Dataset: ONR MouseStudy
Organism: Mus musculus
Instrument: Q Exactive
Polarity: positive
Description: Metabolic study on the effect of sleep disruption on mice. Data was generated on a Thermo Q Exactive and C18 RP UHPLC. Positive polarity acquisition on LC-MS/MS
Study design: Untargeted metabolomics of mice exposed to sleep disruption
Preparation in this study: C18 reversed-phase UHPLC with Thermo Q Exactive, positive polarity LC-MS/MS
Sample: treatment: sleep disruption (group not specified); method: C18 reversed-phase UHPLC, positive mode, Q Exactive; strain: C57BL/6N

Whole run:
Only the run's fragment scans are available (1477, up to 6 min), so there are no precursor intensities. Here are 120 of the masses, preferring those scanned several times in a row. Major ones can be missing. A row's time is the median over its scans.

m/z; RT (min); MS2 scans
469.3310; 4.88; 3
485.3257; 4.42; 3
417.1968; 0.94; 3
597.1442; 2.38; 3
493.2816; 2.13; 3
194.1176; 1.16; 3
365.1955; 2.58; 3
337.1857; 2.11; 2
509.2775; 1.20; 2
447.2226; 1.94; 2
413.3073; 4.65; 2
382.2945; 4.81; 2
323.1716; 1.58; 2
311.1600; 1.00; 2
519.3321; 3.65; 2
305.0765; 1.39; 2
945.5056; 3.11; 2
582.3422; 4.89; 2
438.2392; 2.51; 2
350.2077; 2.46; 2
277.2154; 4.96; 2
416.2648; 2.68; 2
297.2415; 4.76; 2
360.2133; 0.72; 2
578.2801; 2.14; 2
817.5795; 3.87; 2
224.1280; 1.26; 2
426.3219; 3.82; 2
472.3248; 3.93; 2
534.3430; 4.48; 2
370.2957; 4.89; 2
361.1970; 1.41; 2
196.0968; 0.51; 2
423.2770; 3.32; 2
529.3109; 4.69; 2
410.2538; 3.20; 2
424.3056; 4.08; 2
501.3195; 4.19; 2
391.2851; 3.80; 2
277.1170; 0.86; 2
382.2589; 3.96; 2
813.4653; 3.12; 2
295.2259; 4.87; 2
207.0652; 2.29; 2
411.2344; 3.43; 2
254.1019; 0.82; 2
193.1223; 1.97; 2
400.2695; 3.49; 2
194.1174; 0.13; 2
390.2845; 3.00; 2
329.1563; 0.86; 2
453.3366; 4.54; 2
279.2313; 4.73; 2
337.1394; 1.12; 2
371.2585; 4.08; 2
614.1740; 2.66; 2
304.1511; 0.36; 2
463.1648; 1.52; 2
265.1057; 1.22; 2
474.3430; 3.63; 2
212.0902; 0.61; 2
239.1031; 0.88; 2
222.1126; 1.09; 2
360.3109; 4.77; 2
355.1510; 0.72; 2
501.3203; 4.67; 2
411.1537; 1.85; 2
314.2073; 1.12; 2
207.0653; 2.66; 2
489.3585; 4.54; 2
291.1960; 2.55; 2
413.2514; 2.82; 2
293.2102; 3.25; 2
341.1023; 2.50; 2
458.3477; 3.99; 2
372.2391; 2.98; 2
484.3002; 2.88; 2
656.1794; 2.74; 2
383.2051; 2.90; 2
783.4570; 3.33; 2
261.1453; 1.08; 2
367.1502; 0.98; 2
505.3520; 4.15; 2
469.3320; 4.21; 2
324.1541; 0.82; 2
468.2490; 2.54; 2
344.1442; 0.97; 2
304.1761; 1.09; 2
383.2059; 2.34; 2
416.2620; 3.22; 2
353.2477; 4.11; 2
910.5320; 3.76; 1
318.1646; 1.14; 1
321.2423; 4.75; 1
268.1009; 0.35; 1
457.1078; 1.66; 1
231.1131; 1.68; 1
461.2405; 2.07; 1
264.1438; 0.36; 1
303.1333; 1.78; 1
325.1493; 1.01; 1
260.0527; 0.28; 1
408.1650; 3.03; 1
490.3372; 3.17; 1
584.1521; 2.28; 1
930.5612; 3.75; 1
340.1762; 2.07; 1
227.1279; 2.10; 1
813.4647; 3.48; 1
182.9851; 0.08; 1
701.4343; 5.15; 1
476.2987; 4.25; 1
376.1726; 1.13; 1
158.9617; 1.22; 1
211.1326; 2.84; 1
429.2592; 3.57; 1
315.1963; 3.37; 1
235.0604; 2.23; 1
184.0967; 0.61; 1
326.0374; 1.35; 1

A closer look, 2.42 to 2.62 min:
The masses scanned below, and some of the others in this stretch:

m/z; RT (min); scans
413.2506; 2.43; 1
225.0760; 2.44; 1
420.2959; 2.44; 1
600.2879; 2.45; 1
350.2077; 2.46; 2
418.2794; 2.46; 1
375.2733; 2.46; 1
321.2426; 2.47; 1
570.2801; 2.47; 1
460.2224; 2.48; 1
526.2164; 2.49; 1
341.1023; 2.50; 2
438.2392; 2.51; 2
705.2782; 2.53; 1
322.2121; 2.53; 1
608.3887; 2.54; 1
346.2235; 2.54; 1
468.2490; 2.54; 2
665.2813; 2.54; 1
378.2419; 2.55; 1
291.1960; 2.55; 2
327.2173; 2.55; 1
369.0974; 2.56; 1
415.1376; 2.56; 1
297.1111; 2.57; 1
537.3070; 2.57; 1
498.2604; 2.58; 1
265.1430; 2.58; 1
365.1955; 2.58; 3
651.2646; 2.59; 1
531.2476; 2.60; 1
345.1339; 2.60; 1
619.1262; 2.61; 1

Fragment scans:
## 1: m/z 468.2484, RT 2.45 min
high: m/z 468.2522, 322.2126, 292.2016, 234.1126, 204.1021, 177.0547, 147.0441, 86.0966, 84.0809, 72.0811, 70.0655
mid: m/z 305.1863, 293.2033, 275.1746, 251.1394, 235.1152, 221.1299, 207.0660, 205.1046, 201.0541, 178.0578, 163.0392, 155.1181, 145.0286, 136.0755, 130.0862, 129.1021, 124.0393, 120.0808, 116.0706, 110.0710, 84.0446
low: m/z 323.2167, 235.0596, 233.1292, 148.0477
[M+H]+ of C26H33N3O5; a weak lead is COc1cc(C=CC(=O)N(CCCCN)CCCNC(=O)C=Cc2ccc(O)cc2)ccc1O or something close to it. (p = 0.52). Likely class: Cinnamic acids and derivatives.
Peaks: m/z 70.0655 C4H8N+; m/z 72.0811 C4H10N+; m/z 84.0446 C4H6NO+; m/z 84.0809 C5H10N+; m/z 86.0966 C5H12N+; m/z 110.0710 C5H8N3+; m/z 116.0706 C5H10NO2+; m/z 120.0808 C8H10N+; m/z 124.0393 C6H6NO2+; m/z 129.1021 C6H13N2O+; m/z 130.0862 C6H12NO2+; m/z 136.0755 C8H10NO+; m/z 145.0286 C9H5O2+; m/z 147.0441 C9H7O2+; m/z 155.1181 C8H15N2O+; m/z 163.0392 C9H7O3+; m/z 177.0547 C10H9O3+; m/z 201.0541 C12H9O3+; m/z 204.1021 C12H14NO2+; m/z 207.0660 C11H11O4+; m/z 221.1299 C12H17N2O2+; m/z 234.1126 C13H16NO3+; m/z 235.0596 C12H11O5+; m/z 251.1394 C13H19N2O3+; m/z 275.1746 C16H23N2O2+ loss of C10H11NO3; m/z 292.2016 C16H26N3O2+ loss of C10H8O3; m/z 305.1863 C17H25N2O3+ loss of C9H9NO2; m/z 322.2126 C17H28N3O3+ loss of C9H6O2; m/z 468.2522 C26H34N3O5+ (precursor)
Chance of each structure for C26H33N3O5 [M+H]+: COc1cc(C=CC(=O)N(CCCCN)CCCNC(=O)C=Cc2ccc(O)cc2)ccc1O: 0.08; COc1cc(C=CC(=O)NCCCCNCCCNC(=O)C=Cc2ccc(O)cc2)ccc1O: 0.07; COc1cc(C=CC(=O)NCCCN(CCCCN)C(=O)C=Cc2ccc(O)cc2)ccc1O: 0.06; COc1cc(C=CC(=O)NCCCNCCCCNC(=O)C=Cc2ccc(O)cc2)ccc1O: 0.06; not listed: 0.73

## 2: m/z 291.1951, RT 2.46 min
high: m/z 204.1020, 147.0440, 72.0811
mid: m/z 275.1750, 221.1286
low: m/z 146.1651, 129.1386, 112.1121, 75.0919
Ion formula probably C18H27O3+. This scan alone may not settle the call. Much of the strong signal is not assigned to this ion.

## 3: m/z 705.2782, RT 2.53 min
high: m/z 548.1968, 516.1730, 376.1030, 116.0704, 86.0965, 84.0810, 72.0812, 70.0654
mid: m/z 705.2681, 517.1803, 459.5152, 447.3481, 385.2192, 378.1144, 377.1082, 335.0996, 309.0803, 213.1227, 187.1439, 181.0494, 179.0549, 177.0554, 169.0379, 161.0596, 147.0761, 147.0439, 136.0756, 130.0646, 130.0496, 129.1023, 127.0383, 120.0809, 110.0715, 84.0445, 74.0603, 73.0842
By mass alone: 147.0761 C5H11N2O3+, 130.0646 C9H8N+, 130.0496 C5H8NO3+, 120.0809 C8H10N+, 116.0704 C5H10NO2+, 86.0965 C5H12N+, 84.0810 C5H10N+, 84.0445 C4H6NO+, 74.0603 C3H8NO+, 72.0812 C4H10N+, 70.0654 C4H8N+. Often a marker: 86.0965 (leucine or isoleucine immonium), 84.0810 (lysine or pipecolate immonium), 70.0654 (proline immonium); isomers are possible.

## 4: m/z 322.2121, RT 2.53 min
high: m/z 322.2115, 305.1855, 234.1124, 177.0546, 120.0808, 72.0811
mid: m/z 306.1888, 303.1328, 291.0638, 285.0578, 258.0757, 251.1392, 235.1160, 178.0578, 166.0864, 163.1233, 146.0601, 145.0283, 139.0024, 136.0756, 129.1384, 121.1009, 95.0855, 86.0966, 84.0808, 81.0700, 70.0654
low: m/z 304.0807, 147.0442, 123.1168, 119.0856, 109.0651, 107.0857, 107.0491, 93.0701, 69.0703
The ion is C17H28N3O3+. (p = 1.00).
Peaks: m/z 69.0703 C5H9+; m/z 70.0654 C4H8N+; m/z 72.0811 C4H10N+; m/z 81.0700 C6H9+; m/z 84.0808 C5H10N+; m/z 86.0966 C5H12N+; m/z 95.0855 C7H11+; m/z 107.0857 C8H11+; m/z 120.0808 C8H10N+; m/z 121.1009 C9H13+; m/z 129.1384 C7H17N2+ loss of C10H11NO3; m/z 136.0756 C8H10NO+ loss of C9H18N2O2; m/z 145.0283 C9H5O2+; m/z 146.0601 C9H8NO+ loss of C8H20N2O2; m/z 147.0442 C9H7O2+ loss of C8H21N3O; m/z 163.1233 C10H15N2+ loss of C7H13NO3; m/z 166.0864 C9H12NO2+ loss of C8H16N2O; m/z 177.0546 C10H9O3+ loss of C7H19N3; m/z 234.1124 C13H16NO3+ loss of C4H12N2; m/z 251.1392 C13H19N2O3+ loss of C4H9N; m/z 305.1855 C17H25N2O3+ loss of NH3; m/z 322.2115 C17H28N3O3+ (precursor)

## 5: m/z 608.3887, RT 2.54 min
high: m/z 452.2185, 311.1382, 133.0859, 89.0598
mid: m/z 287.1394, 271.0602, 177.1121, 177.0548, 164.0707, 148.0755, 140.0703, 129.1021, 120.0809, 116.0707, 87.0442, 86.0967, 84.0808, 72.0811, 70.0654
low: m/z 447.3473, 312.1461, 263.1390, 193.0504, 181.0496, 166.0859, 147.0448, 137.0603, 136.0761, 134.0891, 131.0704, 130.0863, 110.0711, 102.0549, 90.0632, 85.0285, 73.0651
Ion formula probably C26H58NO14+. (p = 0.78).
Peaks: m/z 87.0442 C4H7O2+; m/z 89.0598 C4H9O2+; m/z 131.0704 C6H11O3+; m/z 133.0859 C6H13O3+; m/z 164.0707 C9H10NO2+; m/z 166.0859 C9H12NO2+; m/z 177.0548 C10H9O3+; m/z 177.1121 C8H17O4+; m/z 311.1382 C15H21NO6+•; m/z 312.1461 C15H22NO6+

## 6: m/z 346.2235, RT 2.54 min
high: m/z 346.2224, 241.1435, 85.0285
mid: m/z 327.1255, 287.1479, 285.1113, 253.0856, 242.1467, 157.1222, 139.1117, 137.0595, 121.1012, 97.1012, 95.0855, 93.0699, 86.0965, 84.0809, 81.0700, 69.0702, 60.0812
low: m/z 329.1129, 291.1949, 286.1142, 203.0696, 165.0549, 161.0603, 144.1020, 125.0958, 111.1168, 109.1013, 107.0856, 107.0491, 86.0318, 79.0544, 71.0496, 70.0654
CAR 10:1;O2, C17H31NO6, [M+H]+; acylcarnitine by its class-specific fragments. The places of the oxygens and of any double bond are not determined.
Peaks: m/z 60.0812 C3H10N+; m/z 69.0702 C5H9+; m/z 81.0700 C6H9+; m/z 84.0809 C5H10N+; m/z 85.0285 C4H5O2+; m/z 86.0965 C5H12N+; m/z 93.0699 C7H9+; m/z 95.0855 C7H11+; m/z 97.1012 C7H13+; m/z 107.0856 C8H11+; m/z 111.1168 C8H15+; m/z 121.1012 C9H13+; m/z 137.0595 C8H9O2+; m/z 139.1117 C9H15O+; m/z 144.1020 C7H14NO2+; m/z 157.1222 C9H17O2+ loss of C8H15NO4; m/z 241.1435 C13H21O4+ loss of C4H11NO2; m/z 287.1479 C14H23O6+ loss of C3H9N; m/z 346.2224 C17H32NO6+ (precursor)

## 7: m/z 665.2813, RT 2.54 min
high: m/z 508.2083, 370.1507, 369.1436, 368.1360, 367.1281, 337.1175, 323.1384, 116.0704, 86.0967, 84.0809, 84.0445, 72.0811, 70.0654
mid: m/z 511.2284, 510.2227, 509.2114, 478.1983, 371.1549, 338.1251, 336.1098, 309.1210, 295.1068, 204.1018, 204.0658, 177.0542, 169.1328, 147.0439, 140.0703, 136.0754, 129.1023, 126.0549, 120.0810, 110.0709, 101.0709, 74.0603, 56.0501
Ion formula probably C34H41N4O10+. This scan alone may not settle the call. (p = 0.71).
Peaks: m/z 56.0501 C3H6N+; m/z 70.0654 C4H8N+; m/z 72.0811 C4H10N+; m/z 74.0603 C3H8NO+; m/z 84.0445 C4H6NO+; m/z 84.0809 C5H10N+; m/z 86.0967 C5H12N+; m/z 101.0709 C4H9N2O+; m/z 110.0709 C5H8N3+; m/z 116.0704 C5H10NO2+; m/z 120.0810 C8H10N+; m/z 126.0549 C6H8NO2+; m/z 129.1023 C6H13N2O+; m/z 136.0754 C8H10NO+; m/z 140.0703 C7H10NO2+; m/z 147.0439 C9H7O2+; m/z 169.1328 C9H17N2O+; m/z 177.0542 C10H9O3+; m/z 204.0658 C11H10NO3+; m/z 204.1018 C12H14NO2+; m/z 295.1068 C17H15N2O3+; m/z 323.1384 C19H19N2O3+; m/z 337.1175 C19H17N2O4+; m/z 338.1251 C16H20NO7+; m/z 367.1281 C20H19N2O5+; m/z 369.1436 C20H21N2O5+; m/z 370.1507 C17H24NO8+; m/z 508.2083 C27H30N3O7+ loss of C7H11NO3; m/z 509.2114 C24H33N2O10+ loss of C10H8N2; m/z 510.2227 C27H32N3O7+ loss of C7H9NO3

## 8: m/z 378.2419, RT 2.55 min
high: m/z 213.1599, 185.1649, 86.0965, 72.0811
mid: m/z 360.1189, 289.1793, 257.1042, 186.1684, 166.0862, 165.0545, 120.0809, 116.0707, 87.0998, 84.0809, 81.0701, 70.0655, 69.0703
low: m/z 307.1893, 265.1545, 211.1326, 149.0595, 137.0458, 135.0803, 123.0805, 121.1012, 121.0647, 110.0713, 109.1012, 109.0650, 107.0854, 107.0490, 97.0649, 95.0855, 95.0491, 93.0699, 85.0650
[M+H]+ of C20H31N3O4; a weak lead is Val-Ile-Phe, CCC(C)C(NC(=O)C(N)C(C)C)C(=O)NC(Cc1ccccc1)C(=O)O or something close to it. (p = 0.52). Likely class: Polypeptides.
Peaks: m/z 69.0703 C5H9+; m/z 70.0655 C4H8N+; m/z 72.0811 C4H10N+; m/z 81.0701 C6H9+; m/z 84.0809 C5H10N+; m/z 86.0965 C5H12N+; m/z 93.0699 C7H9+; m/z 95.0491 C6H7O+; m/z 95.0855 C7H11+; m/z 116.0707 C5H10NO2+; m/z 120.0809 C8H10N+; m/z 165.0545 C9H9O3+; m/z 166.0862 C9H12NO2+; m/z 185.1649 C10H21N2O+ loss of C10H11NO3; m/z 213.1599 C11H21N2O2+ loss of C9H11NO2; m/z 265.1545 C14H21N2O3+ loss of C6H11NO; m/z 289.1793 C18H25O3+ loss of C2H7N3O

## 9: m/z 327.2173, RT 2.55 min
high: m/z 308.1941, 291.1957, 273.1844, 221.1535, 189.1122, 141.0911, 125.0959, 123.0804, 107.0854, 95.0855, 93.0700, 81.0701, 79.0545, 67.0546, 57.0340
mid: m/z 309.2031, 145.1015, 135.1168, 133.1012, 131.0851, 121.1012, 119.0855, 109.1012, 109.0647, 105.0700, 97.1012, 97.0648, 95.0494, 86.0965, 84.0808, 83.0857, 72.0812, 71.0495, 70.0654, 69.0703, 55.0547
Mass differences fit 2 H2O to 291.1957. By mass alone: 135.1168 C10H15+, 133.1012 C10H13+, 121.1012 C9H13+, 119.0855 C9H11+, 109.1012 C8H13+, 107.0854 C8H11+, 105.0700 C8H9+, 97.1012 C7H13+, 95.0855 C7H11+, 93.0700 C7H9+, 86.0965 C5H12N+, 84.0808 C5H10N+, 83.0857 C6H11+, 81.0701 C6H9+, 79.0545 C6H7+, 72.0812 C4H10N+, 71.0495 C4H7O+, 70.0654 C4H8N+, 69.0703 C5H9+, 67.0546 C5H7+, 57.0340 C3H5O+, 55.0547 C4H7+. Often a marker: 86.0965 (leucine or isoleucine immonium), 84.0808 (lysine or pipecolate immonium), 70.0654 (proline immonium); isomers are possible.

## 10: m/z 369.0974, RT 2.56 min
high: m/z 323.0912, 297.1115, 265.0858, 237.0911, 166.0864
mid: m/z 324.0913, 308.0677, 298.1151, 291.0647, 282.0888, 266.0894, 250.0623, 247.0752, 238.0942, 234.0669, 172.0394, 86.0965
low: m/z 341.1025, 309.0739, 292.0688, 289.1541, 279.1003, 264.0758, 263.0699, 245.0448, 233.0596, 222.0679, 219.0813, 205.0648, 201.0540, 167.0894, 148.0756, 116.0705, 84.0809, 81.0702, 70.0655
Ion formula probably C20H17O7+. (p = 0.63).
Peaks: m/z 205.0648 C15H9O+ loss of C5H8O6; m/z 233.0596 C16H9O2+ loss of C4H8O5; m/z 237.0911 C16H13O2+ loss of C4H4O5; m/z 247.0752 C17H11O2+ loss of C3H6O5; m/z 263.0699 C17H11O3+ loss of C3H6O4; m/z 265.0858 C17H13O3+ loss of C3H4O4; m/z 291.0647 C18H11O4+ loss of C2H6O3; m/z 297.1115 C18H17O4+ loss of C2O3; m/z 309.0739 C18H13O5+ loss of C2H4O2; m/z 323.0912 C19H15O5+ loss of CH2O2
Chance of each structure for C20H18O8 [M+H-H2O]+: DCA-CC, COc1cc(C2Oc3c(OC)cc(C=CC(=O)O)cc3C2C(=O)O)ccc1O: 0.09; COc1cc(C=C2C(=O)OC(c3ccc(O)c(OC)c3)C2C(=O)O)ccc1O: 0.07; Dehydrodiferulic dilactone, COc1cc(C2OC(=O)C3C(c4ccc(O)c(OC)c4)OC(=O)C23)ccc1O: 0.07; COc1cc(C=C(C(=O)O)C(=Cc2ccc(O)c(OC)c2)C(=O)O)ccc1O: 0.03; not listed: 0.74

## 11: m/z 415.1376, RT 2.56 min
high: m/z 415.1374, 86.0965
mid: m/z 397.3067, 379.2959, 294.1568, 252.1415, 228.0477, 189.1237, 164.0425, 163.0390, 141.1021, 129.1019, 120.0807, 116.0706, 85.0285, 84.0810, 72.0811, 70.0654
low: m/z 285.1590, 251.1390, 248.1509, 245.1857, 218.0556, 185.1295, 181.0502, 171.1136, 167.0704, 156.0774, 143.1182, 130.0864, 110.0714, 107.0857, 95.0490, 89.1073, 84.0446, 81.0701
By mass alone: 143.1182 C7H15N2O+, 120.0807 C8H10N+, 116.0706 C5H10NO2+, 107.0857 C8H11+, 89.1073 C4H13N2+, 86.0965 C5H12N+, 85.0285 C4H5O2+, 84.0810 C5H10N+, 84.0446 C4H6NO+, 81.0701 C6H9+, 72.0811 C4H10N+, 70.0654 C4H8N+. Often a marker: 120.0807 (phenylalanine immonium), 86.0965 (leucine or isoleucine immonium), 84.0810 (lysine or pipecolate immonium); isomers are possible.

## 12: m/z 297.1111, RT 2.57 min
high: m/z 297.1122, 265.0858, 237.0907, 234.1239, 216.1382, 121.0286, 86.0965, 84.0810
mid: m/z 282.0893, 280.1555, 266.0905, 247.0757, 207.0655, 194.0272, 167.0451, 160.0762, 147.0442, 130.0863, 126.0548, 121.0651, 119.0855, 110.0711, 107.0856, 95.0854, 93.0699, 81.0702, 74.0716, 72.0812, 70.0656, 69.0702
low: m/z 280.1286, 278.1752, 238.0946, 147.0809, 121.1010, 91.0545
Ion formula probably C13H18ClN4O2+. (p = 0.55).
Peaks: m/z 69.0702 C5H9+; m/z 70.0656 C4H8N+; m/z 72.0812 C4H10N+; m/z 81.0702 C6H9+; m/z 84.0810 C5H10N+; m/z 86.0965 C5H12N+; m/z 91.0545 C7H7+; m/z 93.0699 C7H9+; m/z 95.0854 C7H11+; m/z 107.0856 C8H11+ loss of C5H7ClN4O2; m/z 110.0711 C5H8N3+ loss of C8H10ClNO2; m/z 119.0855 C9H11+ loss of C4H7ClN4O2; m/z 121.0651 C8H9O+ loss of C5H9ClN4O; m/z 121.1010 C9H13+ loss of C4H5ClN4O2; m/z 126.0548 C6H8NO2+ loss of C7H10ClN3; m/z 130.0863 C6H12NO2+ loss of C7H6ClN3; m/z 147.0809 C10H11O+ loss of C3H7ClN4O; m/z 160.0762 C10H10NO+ loss of C3H8ClN3O; m/z 207.0655 C6H12ClN4O2+ loss of C7H6; m/z 216.1382 C12H16N4+•; m/z 234.1239 C12H16N3O2+ loss of CH2ClN; m/z 237.0907 C11H14ClN4+ loss of C2H4O2; m/z 247.0757 C12H12ClN4+; m/z 265.0858 C12H14ClN4O+ loss of CH4O; m/z 297.1122 C13H18ClN4O2+ (precursor)

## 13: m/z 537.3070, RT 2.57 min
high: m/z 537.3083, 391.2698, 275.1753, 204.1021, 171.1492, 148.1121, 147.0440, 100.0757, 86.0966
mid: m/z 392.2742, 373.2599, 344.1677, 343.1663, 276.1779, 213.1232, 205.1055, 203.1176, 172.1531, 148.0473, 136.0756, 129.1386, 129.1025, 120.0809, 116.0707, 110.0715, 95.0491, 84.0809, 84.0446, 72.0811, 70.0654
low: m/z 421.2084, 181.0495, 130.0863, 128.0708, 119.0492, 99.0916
By mass alone: 148.1121 C10H14N+, 129.1386 C7H17N2+, 120.0809 C8H10N+, 116.0707 C5H10NO2+, 86.0966 C5H12N+, 84.0809 C5H10N+, 84.0446 C4H6NO+, 72.0811 C4H10N+, 70.0654 C4H8N+. Often a marker: 86.0966 (leucine or isoleucine immonium), 84.0809 (lysine or pipecolate immonium), 70.0654 (proline immonium); isomers are possible.

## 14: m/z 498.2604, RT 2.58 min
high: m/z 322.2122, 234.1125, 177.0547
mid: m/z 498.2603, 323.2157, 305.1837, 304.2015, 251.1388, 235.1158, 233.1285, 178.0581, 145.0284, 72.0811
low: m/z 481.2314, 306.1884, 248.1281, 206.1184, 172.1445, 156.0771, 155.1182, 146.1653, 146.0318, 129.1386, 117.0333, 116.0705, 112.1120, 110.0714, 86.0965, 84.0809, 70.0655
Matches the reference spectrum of Di-feruloyl-spermidine. Formula C27H35N3O6, ion [M+H]+, structure COc1cc(C=CC(=O)NCCCCNCCCNC(=O)C=Cc2ccc(O)c(OC)c2)ccc1O.
Peaks: m/z 145.0284 C9H5O2+; m/z 146.1653 C7H20N3+; m/z 177.0547 C10H9O3+ feruloyl acylium; m/z 234.1125 C13H16NO3+ (piece *CCCNC(=O)C=Cc1ccc(O)c(OC)c1); m/z 322.2122 C17H28N3O3+ loss of C10H8O3; m/z 498.2603 C27H36N3O6+ (precursor)

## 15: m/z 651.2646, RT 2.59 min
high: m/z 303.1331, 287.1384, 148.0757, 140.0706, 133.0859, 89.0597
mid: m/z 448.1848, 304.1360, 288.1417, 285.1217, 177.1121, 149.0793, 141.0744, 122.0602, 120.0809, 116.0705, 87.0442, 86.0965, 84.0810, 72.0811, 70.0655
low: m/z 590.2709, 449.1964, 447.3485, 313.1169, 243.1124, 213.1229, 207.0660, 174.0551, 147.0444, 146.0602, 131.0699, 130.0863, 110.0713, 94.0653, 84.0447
Ion formula probably C33H39N4O10+. (p = 0.54).
Peaks: m/z 70.0655 C4H8N+; m/z 72.0811 C4H10N+; m/z 84.0810 C5H10N+; m/z 86.0965 C5H12N+; m/z 87.0442 C4H7O2+; m/z 89.0597 C4H9O2+; m/z 110.0713 C5H8N3+; m/z 116.0705 C5H10NO2+; m/z 120.0809 C8H10N+; m/z 122.0602 C7H8NO+; m/z 131.0699 C6H11O3+; m/z 133.0859 C6H13O3+; m/z 140.0706 C7H10NO2+; m/z 146.0602 C9H8NO+; m/z 148.0757 C9H10NO+; m/z 174.0551 C10H8NO2+; m/z 177.1121 C8H17O4+; m/z 285.1217 C16H17N2O3+; m/z 287.1384 C16H19N2O3+; m/z 303.1331 C16H19N2O4+; m/z 313.1169 C17H17N2O4+; m/z 448.1848 C25H26N3O5+

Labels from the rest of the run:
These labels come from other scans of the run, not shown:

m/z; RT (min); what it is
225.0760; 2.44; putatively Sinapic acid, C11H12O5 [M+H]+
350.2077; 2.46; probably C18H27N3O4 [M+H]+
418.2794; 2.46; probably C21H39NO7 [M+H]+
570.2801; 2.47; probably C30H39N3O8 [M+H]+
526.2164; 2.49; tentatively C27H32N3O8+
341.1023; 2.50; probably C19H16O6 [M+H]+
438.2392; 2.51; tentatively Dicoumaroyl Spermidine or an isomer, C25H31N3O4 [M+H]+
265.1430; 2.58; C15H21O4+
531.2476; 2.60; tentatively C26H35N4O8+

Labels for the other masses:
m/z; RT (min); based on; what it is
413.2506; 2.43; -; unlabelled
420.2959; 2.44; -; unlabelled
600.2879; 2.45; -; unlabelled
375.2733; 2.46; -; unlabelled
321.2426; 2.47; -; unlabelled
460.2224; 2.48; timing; probably [M+Na]+ of the molecule that gives 438.2392 (tentatively Dicoumaroyl Spermidine or an isomer)
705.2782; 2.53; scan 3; unlabelled
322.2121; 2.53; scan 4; C17H28N3O3+
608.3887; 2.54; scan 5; tentatively C26H58NO14+
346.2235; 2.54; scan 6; CAR 10:1;O2, C17H31NO6 [M+H]+
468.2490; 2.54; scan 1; tentatively COc1cc(C=CC(=O)N(CCCCN)CCCNC(=O)C=Cc2ccc(O)cc2)ccc1O or an isomer, C26H33N3O5 [M+H]+
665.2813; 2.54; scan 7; tentatively C34H41N4O10+
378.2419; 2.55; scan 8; tentatively Val-Ile-Phe or an isomer, C20H31N3O4 [M+H]+
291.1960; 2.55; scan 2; tentatively C18H27O3+ (the spectrum may be mixed)
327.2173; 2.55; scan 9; unlabelled
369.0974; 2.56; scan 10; tentatively C20H17O7+
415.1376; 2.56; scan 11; unlabelled
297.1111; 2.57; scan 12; tentatively C13H18ClN4O2+
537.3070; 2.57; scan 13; unlabelled
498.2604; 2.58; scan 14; putatively Di-feruloyl-spermidine, C27H35N3O6 [M+H]+
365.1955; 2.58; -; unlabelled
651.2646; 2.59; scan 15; tentatively C33H39N4O10+
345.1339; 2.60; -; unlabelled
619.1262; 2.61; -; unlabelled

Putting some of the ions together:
- At 2.51 min, 2 masses probably come from one molecule, tentatively Dicoumaroyl Spermidine or an isomer (C25H31N3O4): 438.2392 [M+H]+ and 460.2224 [M+Na]+.